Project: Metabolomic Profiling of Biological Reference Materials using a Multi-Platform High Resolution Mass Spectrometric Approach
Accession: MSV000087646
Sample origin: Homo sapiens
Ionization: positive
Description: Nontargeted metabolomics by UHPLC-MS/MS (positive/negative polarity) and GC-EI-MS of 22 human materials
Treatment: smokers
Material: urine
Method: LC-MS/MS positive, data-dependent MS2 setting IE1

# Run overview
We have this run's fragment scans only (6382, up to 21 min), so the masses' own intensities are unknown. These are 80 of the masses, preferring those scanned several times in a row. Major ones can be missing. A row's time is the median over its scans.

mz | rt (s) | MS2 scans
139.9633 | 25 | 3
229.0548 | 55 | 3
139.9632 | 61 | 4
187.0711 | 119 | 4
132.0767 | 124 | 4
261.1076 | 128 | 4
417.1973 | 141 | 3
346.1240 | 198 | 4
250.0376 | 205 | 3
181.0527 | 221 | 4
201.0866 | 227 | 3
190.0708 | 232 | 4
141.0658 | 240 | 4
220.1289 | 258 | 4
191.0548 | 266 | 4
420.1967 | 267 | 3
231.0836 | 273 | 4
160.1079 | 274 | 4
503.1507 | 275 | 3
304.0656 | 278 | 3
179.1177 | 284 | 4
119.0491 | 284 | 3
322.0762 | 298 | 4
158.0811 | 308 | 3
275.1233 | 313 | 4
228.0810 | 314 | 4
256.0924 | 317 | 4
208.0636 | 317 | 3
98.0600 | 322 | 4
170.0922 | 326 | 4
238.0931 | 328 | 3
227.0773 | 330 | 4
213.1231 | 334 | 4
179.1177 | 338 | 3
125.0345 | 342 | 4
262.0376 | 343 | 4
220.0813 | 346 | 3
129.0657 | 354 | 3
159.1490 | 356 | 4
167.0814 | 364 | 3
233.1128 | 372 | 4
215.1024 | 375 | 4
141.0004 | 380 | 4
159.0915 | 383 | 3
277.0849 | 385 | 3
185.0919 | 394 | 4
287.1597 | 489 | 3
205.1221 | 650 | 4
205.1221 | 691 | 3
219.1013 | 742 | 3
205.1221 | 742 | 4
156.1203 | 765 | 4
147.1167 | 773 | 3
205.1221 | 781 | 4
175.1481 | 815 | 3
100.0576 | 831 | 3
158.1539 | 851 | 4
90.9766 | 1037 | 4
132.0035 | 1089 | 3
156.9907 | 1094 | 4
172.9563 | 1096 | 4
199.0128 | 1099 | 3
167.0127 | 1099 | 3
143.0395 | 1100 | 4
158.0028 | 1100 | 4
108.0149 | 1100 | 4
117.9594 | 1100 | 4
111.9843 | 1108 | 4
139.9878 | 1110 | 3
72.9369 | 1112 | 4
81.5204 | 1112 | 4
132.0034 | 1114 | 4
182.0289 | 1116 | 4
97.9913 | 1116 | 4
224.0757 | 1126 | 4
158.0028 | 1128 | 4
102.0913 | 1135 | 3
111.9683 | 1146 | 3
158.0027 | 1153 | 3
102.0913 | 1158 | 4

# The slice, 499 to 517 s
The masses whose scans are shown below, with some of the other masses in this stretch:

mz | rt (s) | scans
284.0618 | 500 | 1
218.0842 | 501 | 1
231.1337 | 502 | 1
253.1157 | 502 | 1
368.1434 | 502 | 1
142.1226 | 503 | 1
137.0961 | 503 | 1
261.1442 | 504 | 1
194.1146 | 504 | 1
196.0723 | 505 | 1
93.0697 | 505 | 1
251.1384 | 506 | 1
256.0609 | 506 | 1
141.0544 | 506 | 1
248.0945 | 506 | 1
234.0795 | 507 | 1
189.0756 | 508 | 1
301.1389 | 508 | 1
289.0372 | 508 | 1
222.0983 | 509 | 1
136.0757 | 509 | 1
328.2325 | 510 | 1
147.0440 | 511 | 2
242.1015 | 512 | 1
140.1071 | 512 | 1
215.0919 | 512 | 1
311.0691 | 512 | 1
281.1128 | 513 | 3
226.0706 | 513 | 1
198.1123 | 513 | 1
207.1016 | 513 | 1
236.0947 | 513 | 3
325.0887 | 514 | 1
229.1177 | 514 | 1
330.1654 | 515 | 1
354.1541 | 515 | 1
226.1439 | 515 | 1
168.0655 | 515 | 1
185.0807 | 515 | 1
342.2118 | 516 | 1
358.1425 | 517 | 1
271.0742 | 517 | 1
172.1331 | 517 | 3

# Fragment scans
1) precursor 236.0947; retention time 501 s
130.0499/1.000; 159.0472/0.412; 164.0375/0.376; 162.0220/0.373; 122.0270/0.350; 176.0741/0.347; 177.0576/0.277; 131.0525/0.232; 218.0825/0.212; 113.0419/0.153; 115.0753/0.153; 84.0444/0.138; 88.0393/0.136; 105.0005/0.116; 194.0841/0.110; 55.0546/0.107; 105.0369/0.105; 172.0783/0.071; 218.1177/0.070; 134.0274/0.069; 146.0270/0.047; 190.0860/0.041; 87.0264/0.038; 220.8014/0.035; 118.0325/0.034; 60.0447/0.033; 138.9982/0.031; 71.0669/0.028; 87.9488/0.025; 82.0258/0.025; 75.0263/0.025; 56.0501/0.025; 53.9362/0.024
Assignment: C9H18NO4S+; most likely C9H17NO4S as [M+H]+. No structure assigned. Class: Carboxylic acids and derivatives.
Ranked candidates for C9H17NO4S [M+H]+: 2-acetamido-3-(4-hydroxybutan-2-ylsulfanyl)propanoic acid, CC(=O)NC(CSC(C)CCO)C(=O)O (0.12) | CC(=O)NC(CSCC(C)CO)C(=O)O (0.05) | something else (0.83)
Peaks: 55.0546 C4H7+ | 84.0444 C4H6NO+ | 88.0393 C3H6NO2+ | 105.0005 C3H5O2S+ | 105.0369 C4H9OS+ | 113.0419 C6H9S+ | 115.0753 C6H11O2+ | 122.0270 C3H8NO2S+ | 130.0499 C5H8NO3+ | 134.0274 C4H8NO2S+ | 146.0270 C5H8NO2S+ loss of C4H10O2 | 159.0472 C7H11O2S+ loss of C2H7NO2 | 162.0220 C5H8NO3S+ loss of C4H10O | 164.0375 C5H10NO3S+ loss of C4H8O | 172.0783 C8H14NOS+ loss of CH2O2 + H2O | 176.0741 C7H14NO2S+ loss of C2H4O2 | 177.0576 C7H13O3S+ loss of C2H5NO | 194.0841 C7H16NO3S+ loss of C2H2O

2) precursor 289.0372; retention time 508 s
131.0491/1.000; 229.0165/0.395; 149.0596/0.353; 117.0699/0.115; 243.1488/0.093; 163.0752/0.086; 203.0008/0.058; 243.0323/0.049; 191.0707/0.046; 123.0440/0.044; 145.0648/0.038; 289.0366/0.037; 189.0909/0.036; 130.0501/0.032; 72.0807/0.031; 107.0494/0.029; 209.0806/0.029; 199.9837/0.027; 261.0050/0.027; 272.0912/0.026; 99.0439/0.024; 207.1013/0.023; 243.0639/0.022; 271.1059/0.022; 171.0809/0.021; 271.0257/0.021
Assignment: C11H13O7S+; most likely C11H12O7S as [M+H]+. No structure assigned.
Ranked candidates: O=C1CCC(Cc2ccc(O)c(OS(=O)(=O)O)c2)O1 as [M+H]+ (0.05) | O=C1CCC(Cc2ccc(OS(=O)(=O)O)c(O)c2)O1 as [M+H]+ (0.03) | 4-hydroxy-5-(4-hydroxy-3-sulfooxyphenyl)pentanoic acid, O=C(O)CCC(O)Cc1ccc(O)c(OS(=O)(=O)O)c1 as [M+H-H2O]+ (0.03) | something else (0.89)
Peaks: 117.0699 C9H9+ | 123.0440 C7H7O2+ | 131.0491 C9H7O+ | 149.0596 C9H9O2+ | 163.0752 C10H11O2+ | 191.0707 C11H11O3+ loss of H2O4S | 203.0008 C7H7O5S+ loss of C4H6O2 | 229.0165 C9H9O5S+ loss of C2H4O2 | 243.0323 C10H11O5S+ loss of CH2O2 | 289.0366 C11H13O7S+ (precursor)

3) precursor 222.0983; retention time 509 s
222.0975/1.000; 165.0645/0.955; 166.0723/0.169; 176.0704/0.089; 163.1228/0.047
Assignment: C9H12N5O2+; most likely C9H11N5O2 as [M+H]+. No structure assigned. Class: Pteridines and derivatives.
Peaks: 165.0645 C6H7N5O+• | 166.0723 C6H8N5O+ loss of C3H4O | 222.0975 C9H12N5O2+ (precursor)

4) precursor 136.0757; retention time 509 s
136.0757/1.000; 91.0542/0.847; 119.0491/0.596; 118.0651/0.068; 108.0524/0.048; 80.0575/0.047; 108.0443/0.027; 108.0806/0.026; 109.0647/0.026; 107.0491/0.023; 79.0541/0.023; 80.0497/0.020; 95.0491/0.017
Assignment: Composition C8H10NO+; not identified further.
Peaks: 91.0542 C7H7+ loss of CH3NO | 118.0651 C8H8N+ loss of H2O | 119.0491 C8H7O+ loss of NH3 | 136.0757 C8H10NO+ (precursor)

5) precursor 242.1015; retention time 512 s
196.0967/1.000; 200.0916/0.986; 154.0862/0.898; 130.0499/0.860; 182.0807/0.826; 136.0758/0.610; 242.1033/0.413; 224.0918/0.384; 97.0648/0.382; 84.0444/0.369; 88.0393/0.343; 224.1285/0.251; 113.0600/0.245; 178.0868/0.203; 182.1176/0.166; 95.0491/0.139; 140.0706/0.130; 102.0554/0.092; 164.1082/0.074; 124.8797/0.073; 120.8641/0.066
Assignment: Tentatively 2-(hex-5-ynoylamino)pentanedioic acid, C#CCCCC(=O)NC(CCC(=O)O)C(=O)O (C11H15NO5, [M+H]+). Class: Carboxylic acids and derivatives.
Ranked candidates for C11H15NO5 [M+H]+: 2-(hex-5-ynoylamino)pentanedioic acid, C#CCCCC(=O)NC(CCC(=O)O)C(=O)O (0.62) | something else (0.38)
Peaks: 84.0444 C4H6NO+ | 88.0393 C3H6NO2+ | 95.0491 C6H7O+ | 97.0648 C6H9O+ | 102.0554 C4H8NO2+ | 113.0600 C6H9O2+ | 130.0499 C5H8NO3+ | 136.0758 C8H10NO+ | 140.0706 C7H10NO2+ | 154.0862 C8H12NO2+ loss of C3H4O3 | 178.0868 C10H12NO2+ loss of CH2O2 + H2O | 182.0807 C9H12NO3+ loss of C2H4O2 | 196.0967 C10H14NO3+ loss of CH2O2 | 200.0916 C9H14NO4+ loss of C2H2O | 224.0918 C11H14NO4+ loss of H2O | 242.1033 C11H16NO5+ (precursor)

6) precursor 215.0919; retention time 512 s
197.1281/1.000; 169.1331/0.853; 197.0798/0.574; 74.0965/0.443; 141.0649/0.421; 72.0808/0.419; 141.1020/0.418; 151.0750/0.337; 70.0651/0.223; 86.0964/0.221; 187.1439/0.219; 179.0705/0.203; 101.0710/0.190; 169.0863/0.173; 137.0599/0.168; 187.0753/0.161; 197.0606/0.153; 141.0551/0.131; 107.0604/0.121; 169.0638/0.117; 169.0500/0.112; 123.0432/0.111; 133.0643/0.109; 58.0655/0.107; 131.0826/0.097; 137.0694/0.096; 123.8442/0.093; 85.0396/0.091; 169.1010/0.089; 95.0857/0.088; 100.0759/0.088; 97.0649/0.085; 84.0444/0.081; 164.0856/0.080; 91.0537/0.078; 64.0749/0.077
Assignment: Losses from the precursor: 2 H2O to 179.0705, CH2O2 to 169.0863, C2H6O to 169.0500, CH2O2 + H2O to 151.0750. Low-mass fragments fit 169.0863 C9H13O3+, 141.0551 C7H9O3+, 137.0599 C8H9O2+, 107.0604 C6H7N2+, 97.0649 C6H9O+, 95.0857 C7H11+, 91.0537 C7H7+, 85.0396 C3H5N2O+, 84.0444 C4H6NO+, 72.0808 C4H10N+, 70.0651 C4H8N+, 58.0655 C3H8N+. Commonly read as 70.0651 (proline immonium), though other structures fit.

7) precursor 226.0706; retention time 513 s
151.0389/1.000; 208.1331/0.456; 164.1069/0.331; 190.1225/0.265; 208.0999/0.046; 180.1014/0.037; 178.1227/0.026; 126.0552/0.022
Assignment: Composition C10H12NO5+; not identified further.

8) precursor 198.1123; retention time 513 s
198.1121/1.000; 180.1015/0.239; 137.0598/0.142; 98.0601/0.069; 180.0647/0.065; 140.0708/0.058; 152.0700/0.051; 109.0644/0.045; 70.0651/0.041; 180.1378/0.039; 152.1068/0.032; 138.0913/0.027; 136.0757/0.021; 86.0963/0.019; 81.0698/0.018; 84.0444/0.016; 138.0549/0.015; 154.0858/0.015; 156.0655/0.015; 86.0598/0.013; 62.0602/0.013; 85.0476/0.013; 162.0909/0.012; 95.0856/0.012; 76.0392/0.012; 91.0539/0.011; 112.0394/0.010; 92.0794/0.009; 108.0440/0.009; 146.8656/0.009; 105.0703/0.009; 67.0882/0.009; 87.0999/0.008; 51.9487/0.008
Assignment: Composition C10H16NO3+; not identified further.
Peaks: 62.0602 C2H8NO+ | 70.0651 C4H8N+ | 76.0392 C2H6NO2+ | 81.0698 C6H9+ | 84.0444 C4H6NO+ | 86.0598 C4H8NO+ | 86.0963 C5H12N+ | 91.0539 C7H7+ | 95.0856 C7H11+ | 98.0601 C5H8NO+ | 109.0644 C7H9O+ loss of C3H7NO2 | 112.0394 C5H6NO2+ loss of C5H10O | 136.0757 C8H10NO+ loss of C2H6O2 | 137.0598 C8H9O2+ loss of C2H7NO | 138.0549 C7H8NO2+ loss of C3H8O | 138.0913 C8H12NO+ loss of C2H4O2 | 140.0708 C7H10NO2+ loss of C3H6O | 152.0700 C8H10NO2+ loss of C2H6O | 152.1068 C9H14NO+ loss of CH2O2 | 154.0858 C8H12NO2+ loss of C2H4O | 156.0655 C7H10NO3+ loss of C3H6 | 162.0909 C10H12NO+ loss of 2 H2O | 180.1015 C10H14NO2+ loss of H2O | 198.1121 C10H16NO3+ (precursor)

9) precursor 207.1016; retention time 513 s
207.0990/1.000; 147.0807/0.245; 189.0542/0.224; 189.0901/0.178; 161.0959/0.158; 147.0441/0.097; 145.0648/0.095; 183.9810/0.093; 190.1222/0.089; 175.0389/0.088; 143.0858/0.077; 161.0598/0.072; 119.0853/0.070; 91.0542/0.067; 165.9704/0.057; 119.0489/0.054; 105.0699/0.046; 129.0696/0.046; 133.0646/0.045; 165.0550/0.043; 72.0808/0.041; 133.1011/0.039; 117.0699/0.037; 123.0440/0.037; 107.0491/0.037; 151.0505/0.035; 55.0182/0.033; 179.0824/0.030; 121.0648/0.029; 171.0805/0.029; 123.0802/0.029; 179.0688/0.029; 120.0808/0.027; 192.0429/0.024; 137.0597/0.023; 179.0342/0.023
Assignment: Losses from the precursor: H2O to 189.0901, CH2O2 to 161.0959, C2H4O2 to 147.0807, CH2O2 + H2O to 143.0858. Low-mass fragments fit 143.0858 C11H11+, 137.0597 C8H9O2+, 133.1011 C10H13+, 129.0696 C10H9+, 123.0802 C8H11O+, 123.0440 C7H7O2+, 121.0648 C8H9O+, 119.0853 C9H11+, 117.0699 C9H9+, 107.0491 C7H7O+, 105.0699 C8H9+, 91.0542 C7H7+, 72.0808 C4H10N+, 55.0182 C3H3O+. Commonly read as 91.0542 (benzyl or tropylium), though other structures fit.

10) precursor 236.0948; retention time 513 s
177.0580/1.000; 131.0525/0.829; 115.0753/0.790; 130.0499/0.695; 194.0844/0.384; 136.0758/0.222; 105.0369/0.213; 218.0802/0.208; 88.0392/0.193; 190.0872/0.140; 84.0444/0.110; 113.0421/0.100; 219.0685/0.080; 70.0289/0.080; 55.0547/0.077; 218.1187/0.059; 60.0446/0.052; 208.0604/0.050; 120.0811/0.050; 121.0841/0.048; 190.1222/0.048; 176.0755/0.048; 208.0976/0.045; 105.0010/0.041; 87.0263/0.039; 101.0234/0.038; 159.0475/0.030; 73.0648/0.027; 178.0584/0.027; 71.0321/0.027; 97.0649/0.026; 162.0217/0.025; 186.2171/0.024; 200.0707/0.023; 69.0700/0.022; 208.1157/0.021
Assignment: C9H18NO4S+; most likely C9H17NO4S as [M+H]+. No structure assigned. Class: Carboxylic acids and derivatives.
Ranked candidates for C9H17NO4S [M+H]+: 2-acetamido-3-(4-hydroxybutan-2-ylsulfanyl)propanoic acid, CC(=O)NC(CSC(C)CCO)C(=O)O (0.12) | CC(=O)NC(CSCC(C)CO)C(=O)O (0.05) | something else (0.83)
Peaks: 55.0547 C4H7+ | 60.0446 C2H6NO+ | 70.0289 C3H4NO+ | 84.0444 C4H6NO+ | 88.0392 C3H6NO2+ | 105.0010 C3H5O2S+ | 105.0369 C4H9OS+ | 113.0421 C6H9S+ | 115.0753 C6H11O2+ | 120.0811 C8H10N+ | 130.0499 C5H8NO3+ | 131.0525 C6H11OS+ | 136.0758 C8H10NO+ | 177.0580 C7H13O3S+ loss of C2H5NO | 194.0844 C7H16NO3S+ loss of C2H2O | 219.0685 C9H15O4S+ loss of NH3

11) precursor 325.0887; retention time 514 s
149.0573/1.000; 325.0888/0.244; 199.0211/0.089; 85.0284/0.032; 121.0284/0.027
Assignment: C13H18NaO8+; most likely C13H18O8 as [M+Na]+. No structure assigned.
Peaks: 149.0573 C7H10NaO2+ | 199.0211 C6H8NaO6+ | 325.0888 C13H18NaO8+ (precursor)

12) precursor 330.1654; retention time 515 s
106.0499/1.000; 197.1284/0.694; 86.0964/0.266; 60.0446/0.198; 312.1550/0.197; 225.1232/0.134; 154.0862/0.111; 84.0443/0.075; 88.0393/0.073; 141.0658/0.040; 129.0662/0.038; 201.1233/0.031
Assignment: Composition C14H24N3O6+; not identified further. Class: Carboxylic acids and derivatives.
Ranked candidates: Glu-Leu-Ser, CC(C)CC(NC(=O)C(N)CCC(=O)O)C(=O)NC(CO)C(=O)O as [M+H-H2O]+ (0.12) | CC(C)CC(NC(=O)C1CCC(=O)N1)C(=O)NC(CO)C(=O)O as [M+H]+ (in silico) (0.07) | Glu-Ile-Ser, CCC(C)C(NC(=O)C(N)CCC(=O)O)C(=O)NC(CO)C(=O)O as [M+H-H2O]+ (0.04) | something else (0.77)
Peaks: 60.0446 C2H6NO+ | 84.0443 C4H6NO+ | 86.0964 C5H12N+ | 88.0393 C3H6NO2+ | 106.0499 C3H8NO3+ | 154.0862 C8H12NO2+ | 197.1284 C10H17N2O2+ | 225.1232 C11H17N2O3+ | 312.1550 C14H22N3O5+ loss of H2O

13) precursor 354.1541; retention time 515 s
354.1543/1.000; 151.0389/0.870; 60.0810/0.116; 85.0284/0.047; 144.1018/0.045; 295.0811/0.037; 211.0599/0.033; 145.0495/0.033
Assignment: Composition C17H24NO7+; not identified further.
Peaks: 60.0810 C3H10N+ | 85.0284 C4H5O2+ | 144.1018 C7H14NO2+ | 151.0389 C8H7O3+ | 295.0811 C14H15O7+ loss of C3H9N | 354.1543 C17H24NO7+ (precursor)

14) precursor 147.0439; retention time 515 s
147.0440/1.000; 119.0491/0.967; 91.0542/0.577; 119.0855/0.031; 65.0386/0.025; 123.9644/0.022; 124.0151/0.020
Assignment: Composition C9H7O2+; not identified further.
Peaks: 91.0542 C7H7+ loss of C2O2 | 119.0491 C8H7O+ loss of CO | 147.0440 C9H7O2+ (precursor)

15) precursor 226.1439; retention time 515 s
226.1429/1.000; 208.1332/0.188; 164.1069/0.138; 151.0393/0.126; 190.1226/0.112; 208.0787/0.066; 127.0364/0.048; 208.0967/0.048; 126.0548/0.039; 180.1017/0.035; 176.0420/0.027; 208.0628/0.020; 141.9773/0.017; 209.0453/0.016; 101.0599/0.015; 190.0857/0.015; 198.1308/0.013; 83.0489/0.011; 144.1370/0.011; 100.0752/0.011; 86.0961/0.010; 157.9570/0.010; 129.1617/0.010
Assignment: Best ion formula, uncertain: C12H20NO3+.
Peaks: 83.0489 C5H7O+ | 86.0961 C5H12N+ | 100.0752 C5H10NO+ | 101.0599 C5H9O2+ | 126.0548 C6H8NO2+ | 164.1069 C10H14NO+ loss of C2H6O2 | 180.1017 C10H14NO2+ loss of C2H6O | 190.1226 C12H16NO+ loss of 2 H2O | 208.1332 C12H18NO2+ loss of H2O | 226.1429 C12H20NO3+ (precursor)

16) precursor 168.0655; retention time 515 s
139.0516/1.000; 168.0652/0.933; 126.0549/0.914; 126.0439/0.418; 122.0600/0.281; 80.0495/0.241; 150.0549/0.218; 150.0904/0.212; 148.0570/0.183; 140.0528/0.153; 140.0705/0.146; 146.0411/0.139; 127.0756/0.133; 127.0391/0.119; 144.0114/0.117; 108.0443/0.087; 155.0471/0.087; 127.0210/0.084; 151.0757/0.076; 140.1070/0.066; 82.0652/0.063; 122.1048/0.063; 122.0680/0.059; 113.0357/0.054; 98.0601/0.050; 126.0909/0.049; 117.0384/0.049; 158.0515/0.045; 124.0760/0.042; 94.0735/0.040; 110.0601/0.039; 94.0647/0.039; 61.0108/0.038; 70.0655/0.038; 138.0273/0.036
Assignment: Composition C8H10NO3+; not identified further. May be an in-source fragment.

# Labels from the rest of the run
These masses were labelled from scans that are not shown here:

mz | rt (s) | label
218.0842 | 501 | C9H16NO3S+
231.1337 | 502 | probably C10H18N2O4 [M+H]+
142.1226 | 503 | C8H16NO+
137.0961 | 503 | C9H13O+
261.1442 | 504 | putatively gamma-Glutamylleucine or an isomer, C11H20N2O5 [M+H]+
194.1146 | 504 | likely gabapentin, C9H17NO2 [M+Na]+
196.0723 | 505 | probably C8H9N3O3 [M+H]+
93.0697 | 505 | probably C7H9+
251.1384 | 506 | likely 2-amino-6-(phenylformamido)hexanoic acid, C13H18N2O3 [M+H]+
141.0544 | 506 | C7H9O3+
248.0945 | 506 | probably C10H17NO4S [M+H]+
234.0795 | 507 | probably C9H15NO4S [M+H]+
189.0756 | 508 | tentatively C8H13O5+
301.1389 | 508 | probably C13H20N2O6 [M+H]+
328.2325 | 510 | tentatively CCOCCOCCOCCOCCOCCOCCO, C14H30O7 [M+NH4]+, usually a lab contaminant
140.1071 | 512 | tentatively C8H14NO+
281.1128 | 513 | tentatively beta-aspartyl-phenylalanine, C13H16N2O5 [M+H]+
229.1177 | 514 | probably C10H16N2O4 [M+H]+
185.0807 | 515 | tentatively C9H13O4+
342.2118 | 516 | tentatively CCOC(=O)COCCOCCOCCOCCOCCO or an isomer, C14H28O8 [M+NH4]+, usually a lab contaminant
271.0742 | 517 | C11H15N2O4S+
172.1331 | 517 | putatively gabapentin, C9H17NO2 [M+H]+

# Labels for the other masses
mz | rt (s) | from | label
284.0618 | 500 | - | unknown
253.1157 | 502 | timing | probably [M+Na]+ of the molecule that gives 231.1337 (C10H18N2O4)
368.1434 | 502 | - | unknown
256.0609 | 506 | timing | probably [M+Na]+ of the molecule that gives 234.0795 (C9H15NO4S)
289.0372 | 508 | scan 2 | probably C11H12O7S [M+H]+
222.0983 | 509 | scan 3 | probably C9H11N5O2 [M+H]+
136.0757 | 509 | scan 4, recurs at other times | C8H10NO+ (perhaps background, or a peak's tail)
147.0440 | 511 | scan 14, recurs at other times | C9H7O2+ (perhaps background, or a peak's tail)
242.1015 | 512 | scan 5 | tentatively 2-(hex-5-ynoylamino)pentanedioic acid, C11H15NO5 [M+H]+
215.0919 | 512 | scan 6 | unknown
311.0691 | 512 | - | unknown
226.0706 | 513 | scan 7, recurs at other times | probably C10H12NO5+ (perhaps background, or a peak's tail)
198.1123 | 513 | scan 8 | C10H16NO3+
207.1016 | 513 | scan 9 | unknown
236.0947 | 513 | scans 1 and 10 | probably C9H17NO4S [M+H]+
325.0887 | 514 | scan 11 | probably C13H18O8 [M+Na]+
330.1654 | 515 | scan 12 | C14H24N3O6+
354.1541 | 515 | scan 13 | C17H24NO7+
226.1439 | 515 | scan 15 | tentatively C12H20NO3+
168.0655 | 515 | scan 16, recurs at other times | probably C8H10NO3+ (perhaps background, or a peak's tail)
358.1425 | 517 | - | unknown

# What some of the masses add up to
- At 502 s, 2 masses probably come from one molecule, C10H18N2O4: 231.1337 [M+H]+ and 253.1157 [M+Na]+.
- At 507 s, 2 masses probably come from one molecule, C9H15NO4S: 234.0795 [M+H]+ and 256.0609 [M+Na]+.